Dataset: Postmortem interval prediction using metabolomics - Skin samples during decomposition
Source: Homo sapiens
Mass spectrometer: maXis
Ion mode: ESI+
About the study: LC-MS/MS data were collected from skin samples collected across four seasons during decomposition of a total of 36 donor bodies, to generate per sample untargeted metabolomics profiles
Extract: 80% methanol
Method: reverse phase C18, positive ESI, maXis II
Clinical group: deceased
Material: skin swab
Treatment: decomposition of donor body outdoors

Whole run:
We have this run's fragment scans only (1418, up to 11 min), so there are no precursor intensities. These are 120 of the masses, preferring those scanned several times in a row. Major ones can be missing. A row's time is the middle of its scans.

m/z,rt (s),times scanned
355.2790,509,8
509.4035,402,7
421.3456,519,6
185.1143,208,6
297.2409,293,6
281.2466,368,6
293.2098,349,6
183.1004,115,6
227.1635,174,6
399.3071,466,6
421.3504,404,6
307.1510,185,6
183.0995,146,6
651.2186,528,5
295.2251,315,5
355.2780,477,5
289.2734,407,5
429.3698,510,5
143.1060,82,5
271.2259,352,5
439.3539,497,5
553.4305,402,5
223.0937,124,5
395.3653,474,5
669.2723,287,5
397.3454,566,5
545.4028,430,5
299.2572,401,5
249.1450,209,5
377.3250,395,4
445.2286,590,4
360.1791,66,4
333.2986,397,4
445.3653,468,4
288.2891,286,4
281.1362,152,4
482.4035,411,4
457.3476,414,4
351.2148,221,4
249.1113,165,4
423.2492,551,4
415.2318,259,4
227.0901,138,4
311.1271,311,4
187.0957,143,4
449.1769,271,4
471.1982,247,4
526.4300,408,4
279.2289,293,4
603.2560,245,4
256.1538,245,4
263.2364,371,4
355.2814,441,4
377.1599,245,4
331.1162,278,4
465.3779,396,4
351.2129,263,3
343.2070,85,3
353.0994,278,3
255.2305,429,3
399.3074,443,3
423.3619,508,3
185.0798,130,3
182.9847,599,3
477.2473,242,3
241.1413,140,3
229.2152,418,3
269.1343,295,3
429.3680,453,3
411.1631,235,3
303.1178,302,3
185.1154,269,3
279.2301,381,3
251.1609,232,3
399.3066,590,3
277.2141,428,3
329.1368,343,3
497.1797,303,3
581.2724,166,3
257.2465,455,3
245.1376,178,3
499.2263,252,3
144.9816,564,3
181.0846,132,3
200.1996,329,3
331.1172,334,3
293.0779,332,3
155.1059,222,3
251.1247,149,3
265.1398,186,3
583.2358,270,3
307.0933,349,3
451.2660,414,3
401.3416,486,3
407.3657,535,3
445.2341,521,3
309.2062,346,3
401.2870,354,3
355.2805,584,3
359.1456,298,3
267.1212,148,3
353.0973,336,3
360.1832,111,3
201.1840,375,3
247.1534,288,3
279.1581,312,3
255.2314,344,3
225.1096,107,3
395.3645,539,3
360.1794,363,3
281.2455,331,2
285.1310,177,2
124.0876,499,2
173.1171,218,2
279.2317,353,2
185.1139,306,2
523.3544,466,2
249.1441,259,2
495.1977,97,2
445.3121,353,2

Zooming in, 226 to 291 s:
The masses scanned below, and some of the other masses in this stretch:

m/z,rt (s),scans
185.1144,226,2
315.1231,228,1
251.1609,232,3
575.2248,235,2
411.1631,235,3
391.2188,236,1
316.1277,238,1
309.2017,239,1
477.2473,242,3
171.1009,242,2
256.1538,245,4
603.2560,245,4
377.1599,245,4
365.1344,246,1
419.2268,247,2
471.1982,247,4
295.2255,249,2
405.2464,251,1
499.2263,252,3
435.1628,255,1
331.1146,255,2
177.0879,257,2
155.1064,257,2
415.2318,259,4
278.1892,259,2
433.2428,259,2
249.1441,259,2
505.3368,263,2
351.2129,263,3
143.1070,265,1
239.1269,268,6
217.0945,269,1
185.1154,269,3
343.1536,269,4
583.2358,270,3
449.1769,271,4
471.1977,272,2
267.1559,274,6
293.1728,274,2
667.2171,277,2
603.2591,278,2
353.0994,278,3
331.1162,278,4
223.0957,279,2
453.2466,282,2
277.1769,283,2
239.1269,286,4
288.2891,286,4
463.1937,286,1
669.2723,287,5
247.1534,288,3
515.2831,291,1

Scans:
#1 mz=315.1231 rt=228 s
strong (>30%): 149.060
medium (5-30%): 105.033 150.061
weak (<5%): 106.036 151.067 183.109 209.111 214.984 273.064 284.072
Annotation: Likely Diethylene glycol dibenzoate, O=C(OCCOCCOC(=O)c1ccccc1)c1ccccc1 (C18H18O5, [M+H]+).
Structure candidates for C18H18O5 [M+H]+, most likely first:
  Diethylene glycol dibenzoate, O=C(OCCOCCOC(=O)c1ccccc1)c1ccccc1 (0.86)
  not listed (0.14)

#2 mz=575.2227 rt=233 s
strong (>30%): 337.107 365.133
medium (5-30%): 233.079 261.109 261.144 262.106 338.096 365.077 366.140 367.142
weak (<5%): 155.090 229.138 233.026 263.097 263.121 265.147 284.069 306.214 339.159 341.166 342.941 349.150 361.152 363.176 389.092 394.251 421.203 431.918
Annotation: Likely formula C31H36O9 ([M+Na]+, ion C31H36NaO9+).

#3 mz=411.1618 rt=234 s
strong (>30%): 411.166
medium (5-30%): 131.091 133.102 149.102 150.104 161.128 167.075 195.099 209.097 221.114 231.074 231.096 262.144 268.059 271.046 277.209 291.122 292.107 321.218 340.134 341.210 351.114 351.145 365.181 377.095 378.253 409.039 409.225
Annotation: Neutral losses: C2H4O2 to 351.145, C6H12O6 to 231.096.

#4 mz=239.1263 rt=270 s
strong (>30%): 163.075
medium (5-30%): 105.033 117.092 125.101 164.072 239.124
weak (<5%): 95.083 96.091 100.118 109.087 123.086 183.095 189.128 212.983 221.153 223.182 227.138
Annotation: Likely formula C13H18O4 ([M+H]+, ion C13H19O4+). A better scan would help confirm this.
Structure candidates for C13H18O4 [M+H]+, most likely first:
  1-(2-hydroxypropoxy)propan-2-yl benzoate, CC(O)COCC(C)OC(=O)c1ccccc1 (0.29)
  1-(1-hydroxypropan-2-yloxy)propan-2-yl benzoate, CC(CO)OCC(C)OC(=O)c1ccccc1 (0.06)
  not listed (0.65)

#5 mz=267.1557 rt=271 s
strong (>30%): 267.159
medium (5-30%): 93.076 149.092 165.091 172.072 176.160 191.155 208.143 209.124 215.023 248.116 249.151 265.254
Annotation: Best ion formula, uncertain: C15H23O4+. A better scan would help confirm this.

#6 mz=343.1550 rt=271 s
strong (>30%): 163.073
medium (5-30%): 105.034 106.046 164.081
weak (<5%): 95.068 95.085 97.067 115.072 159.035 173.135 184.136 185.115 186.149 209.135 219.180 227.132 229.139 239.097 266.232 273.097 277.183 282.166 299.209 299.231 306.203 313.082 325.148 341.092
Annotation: Composition C20H23O5+; not identified further. A better scan would help confirm this. Much of the strong signal is not assigned to this ion.

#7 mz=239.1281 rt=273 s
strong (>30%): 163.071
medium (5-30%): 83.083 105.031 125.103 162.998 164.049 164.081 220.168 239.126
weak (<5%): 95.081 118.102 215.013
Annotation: Composition C13H19O4+; not identified further. A better scan would help confirm this. Much of the strong signal is not assigned to this ion.

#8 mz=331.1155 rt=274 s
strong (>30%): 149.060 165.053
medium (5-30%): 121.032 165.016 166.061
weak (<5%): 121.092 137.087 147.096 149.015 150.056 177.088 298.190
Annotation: Likely formula C18H18O6 ([M+H]+, ion C18H19O6+). A better scan would help confirm this.

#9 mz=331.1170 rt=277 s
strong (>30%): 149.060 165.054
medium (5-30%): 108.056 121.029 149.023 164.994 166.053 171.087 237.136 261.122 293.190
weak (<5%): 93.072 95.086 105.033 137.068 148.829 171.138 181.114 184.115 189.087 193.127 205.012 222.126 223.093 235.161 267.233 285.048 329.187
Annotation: Best ion formula, uncertain: C18H19O6+.

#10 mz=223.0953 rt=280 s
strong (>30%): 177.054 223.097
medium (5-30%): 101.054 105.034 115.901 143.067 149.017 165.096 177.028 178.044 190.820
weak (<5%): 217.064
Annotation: Neutral losses: C2H6O to 177.054. [M+H]+ of C12H14O4; best candidate, uncertain: ethyl (E)-3-(4-hydroxy-3-methoxyphenyl)prop-2-enoate, CCOC(=O)C=Cc1ccc(O)c(OC)c1.

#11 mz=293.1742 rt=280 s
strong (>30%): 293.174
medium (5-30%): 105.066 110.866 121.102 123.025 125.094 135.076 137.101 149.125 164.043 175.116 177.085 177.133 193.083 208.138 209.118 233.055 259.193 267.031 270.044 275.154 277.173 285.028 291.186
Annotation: Best ion formula, uncertain: C17H25O4+. A better scan would help confirm this. Much of the strong signal is not assigned to this ion.

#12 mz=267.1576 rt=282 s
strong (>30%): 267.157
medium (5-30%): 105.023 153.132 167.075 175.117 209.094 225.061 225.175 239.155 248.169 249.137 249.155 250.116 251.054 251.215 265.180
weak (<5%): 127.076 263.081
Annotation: Best ion formula, uncertain: C15H23O4+. A better scan would help confirm this.

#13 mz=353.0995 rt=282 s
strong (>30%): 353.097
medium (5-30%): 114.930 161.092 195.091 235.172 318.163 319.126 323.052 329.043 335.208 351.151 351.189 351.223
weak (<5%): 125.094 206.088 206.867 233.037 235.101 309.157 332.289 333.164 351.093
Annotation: Elutes with scan 8, and together they fit one molecule, C18H18O6, as [M+H]+ there and [M+Na]+ here. That would make the ion C18H18NaO6+.

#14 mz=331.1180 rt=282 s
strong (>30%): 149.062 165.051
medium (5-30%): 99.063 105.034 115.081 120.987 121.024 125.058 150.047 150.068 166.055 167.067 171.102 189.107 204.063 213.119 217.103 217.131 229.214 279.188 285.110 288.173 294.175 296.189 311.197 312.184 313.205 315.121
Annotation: Composition C18H19O6+; not identified further. A better scan would help confirm this. Much of the strong signal is not assigned to this ion.

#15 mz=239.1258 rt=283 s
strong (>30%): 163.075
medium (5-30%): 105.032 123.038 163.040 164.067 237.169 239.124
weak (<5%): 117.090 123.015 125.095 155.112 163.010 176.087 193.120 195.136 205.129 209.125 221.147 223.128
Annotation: Likely formula C13H18O4 ([M+H]+, ion C13H19O4+). A better scan would help confirm this.

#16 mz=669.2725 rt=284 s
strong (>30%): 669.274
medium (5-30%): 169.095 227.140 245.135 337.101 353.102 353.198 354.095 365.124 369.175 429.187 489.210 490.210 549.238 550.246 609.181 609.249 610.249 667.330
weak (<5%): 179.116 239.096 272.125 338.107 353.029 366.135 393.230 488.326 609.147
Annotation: Neutral losses: C2H4O2 to 609.249, C6H12O6 to 489.210.

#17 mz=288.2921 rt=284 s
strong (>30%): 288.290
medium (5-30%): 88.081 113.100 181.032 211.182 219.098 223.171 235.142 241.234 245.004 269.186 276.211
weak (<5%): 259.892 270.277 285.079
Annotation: Best ion formula, uncertain: C17H38NO2+. A better scan would help confirm this.

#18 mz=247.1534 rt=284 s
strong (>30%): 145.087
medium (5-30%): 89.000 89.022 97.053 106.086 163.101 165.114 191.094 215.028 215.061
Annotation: Likely formula C12H22O5 ([M+H]+, ion C12H23O5+). A better scan would help confirm this.
Structure candidates for C12H22O5 [M+H]+, most likely first:
  dibutyl (s)-malate, CCCCOC(=O)CC(O)C(=O)OCCCC (0.17)
  butyl 2-(2-butoxy-2-oxoethoxy)acetate, CCCCOC(=O)COCC(=O)OCCCC (0.05)
  not listed (0.78)

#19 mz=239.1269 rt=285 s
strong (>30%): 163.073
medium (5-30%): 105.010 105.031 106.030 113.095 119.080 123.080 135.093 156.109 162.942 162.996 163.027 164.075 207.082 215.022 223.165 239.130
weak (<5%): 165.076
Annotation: Composition C13H19O4+; not identified further. A better scan would help confirm this. Much of the strong signal is not assigned to this ion.

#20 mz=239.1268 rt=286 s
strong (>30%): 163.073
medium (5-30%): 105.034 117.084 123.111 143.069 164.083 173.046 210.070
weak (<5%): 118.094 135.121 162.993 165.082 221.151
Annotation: Composition C13H19O4+; not identified further. A better scan would help confirm this. Much of the strong signal is not assigned to this ion.

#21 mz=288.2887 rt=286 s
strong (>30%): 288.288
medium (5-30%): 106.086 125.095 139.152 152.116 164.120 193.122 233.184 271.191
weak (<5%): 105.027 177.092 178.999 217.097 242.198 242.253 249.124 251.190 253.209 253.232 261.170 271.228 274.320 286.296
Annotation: Best ion formula, uncertain: C17H38NO2+. A better scan would help confirm this.

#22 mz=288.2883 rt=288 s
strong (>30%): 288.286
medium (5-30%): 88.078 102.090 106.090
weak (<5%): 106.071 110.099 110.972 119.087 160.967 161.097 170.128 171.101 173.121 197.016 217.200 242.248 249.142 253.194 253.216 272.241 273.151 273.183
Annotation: Neutral losses: C2H6O to 242.248. Best ion formula, uncertain: C17H38NO2+.

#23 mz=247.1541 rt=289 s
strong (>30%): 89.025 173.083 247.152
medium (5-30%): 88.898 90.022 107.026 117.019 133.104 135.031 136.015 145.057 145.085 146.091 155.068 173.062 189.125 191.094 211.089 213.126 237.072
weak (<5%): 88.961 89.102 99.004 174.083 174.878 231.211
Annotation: Likely formula C12H22O5 ([M+H]+, ion C12H23O5+). A better scan would help confirm this.
Structure candidates for C12H22O5 [M+H]+, most likely first:
  dibutyl (s)-malate, CCCCOC(=O)CC(O)C(=O)OCCCC (0.17)
  butyl 2-(2-butoxy-2-oxoethoxy)acetate, CCCCOC(=O)COCC(=O)OCCCC (0.05)
  not listed (0.78)

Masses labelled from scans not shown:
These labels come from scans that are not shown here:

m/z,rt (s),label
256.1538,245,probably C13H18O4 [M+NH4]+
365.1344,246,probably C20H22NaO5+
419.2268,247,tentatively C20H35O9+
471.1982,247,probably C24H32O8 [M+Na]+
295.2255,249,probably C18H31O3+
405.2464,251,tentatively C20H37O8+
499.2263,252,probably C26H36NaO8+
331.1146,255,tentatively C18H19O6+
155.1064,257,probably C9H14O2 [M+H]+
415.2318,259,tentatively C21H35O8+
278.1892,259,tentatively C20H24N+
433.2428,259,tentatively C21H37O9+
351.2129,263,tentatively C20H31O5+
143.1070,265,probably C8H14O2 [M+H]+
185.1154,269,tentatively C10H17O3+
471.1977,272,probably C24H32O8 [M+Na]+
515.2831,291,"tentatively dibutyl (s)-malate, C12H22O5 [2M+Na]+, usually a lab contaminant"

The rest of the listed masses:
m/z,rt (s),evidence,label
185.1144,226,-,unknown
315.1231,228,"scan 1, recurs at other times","likely Diethylene glycol dibenzoate, C18H18O5 [M+H]+, usually a lab contaminant (perhaps background, or a peak's tail)"
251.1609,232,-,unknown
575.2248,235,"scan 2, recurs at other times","probably C31H36O9 [M+Na]+ (perhaps background, or a peak's tail)"
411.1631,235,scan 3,unknown
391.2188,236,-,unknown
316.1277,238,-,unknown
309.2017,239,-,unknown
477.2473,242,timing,probably [2M+H]+ of the molecule that gives 256.1538 (C13H18O4)
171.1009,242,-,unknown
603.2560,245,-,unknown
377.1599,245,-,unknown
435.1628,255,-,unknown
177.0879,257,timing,probably [M+Na]+ of the molecule that gives 155.1064 (C9H14O2)
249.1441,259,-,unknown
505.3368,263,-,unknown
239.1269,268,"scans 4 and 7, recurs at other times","probably C13H18O4 [M+H]+ (perhaps background, or a peak's tail)"
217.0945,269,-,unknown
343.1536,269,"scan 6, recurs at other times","probably C20H23O5+ (the spectrum may be mixed) (perhaps background, or a peak's tail)"
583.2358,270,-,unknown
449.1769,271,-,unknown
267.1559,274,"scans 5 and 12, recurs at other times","tentatively C15H23O4+ (perhaps background, or a peak's tail)"
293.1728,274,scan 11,tentatively C17H25O4+ (the spectrum may be mixed)
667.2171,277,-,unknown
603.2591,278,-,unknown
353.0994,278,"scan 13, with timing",probably [M+Na]+ of the molecule that gives 331.1162 (C18H18O6)
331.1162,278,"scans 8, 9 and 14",probably C18H18O6 [M+H]+
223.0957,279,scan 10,"tentatively ethyl (E)-3-(4-hydroxy-3-methoxyphenyl)prop-2-enoate, C12H14O4 [M+H]+"
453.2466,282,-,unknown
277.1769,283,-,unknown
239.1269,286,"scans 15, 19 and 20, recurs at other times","probably C13H18O4 [M+H]+ (perhaps background, or a peak's tail)"
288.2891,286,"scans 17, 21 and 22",tentatively C17H38NO2+
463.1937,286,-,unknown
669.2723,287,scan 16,unknown
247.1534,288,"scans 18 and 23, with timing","probably [M+H]+ of the molecule that gives 515.2831 (tentatively dibutyl (s)-malate), usually a lab contaminant"

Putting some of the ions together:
- At 245 s, 2 masses probably come from one molecule, C13H18O4: 256.1538 [M+NH4]+ and 477.2473 [2M+H]+.
- At 257 s, 2 masses probably come from one molecule, C9H14O2: 155.1064 [M+H]+ and 177.0879 [M+Na]+.
- At 278 s, 2 masses probably come from one molecule, C18H18O6: 331.1162 [M+H]+ and 353.0994 [M+Na]+.
- At 291 s, 2 masses probably come from one molecule, tentatively dibutyl (s)-malate (C12H22O5), usually a lab contaminant: 515.2831 [2M+Na]+ and 247.1534 [M+H]+.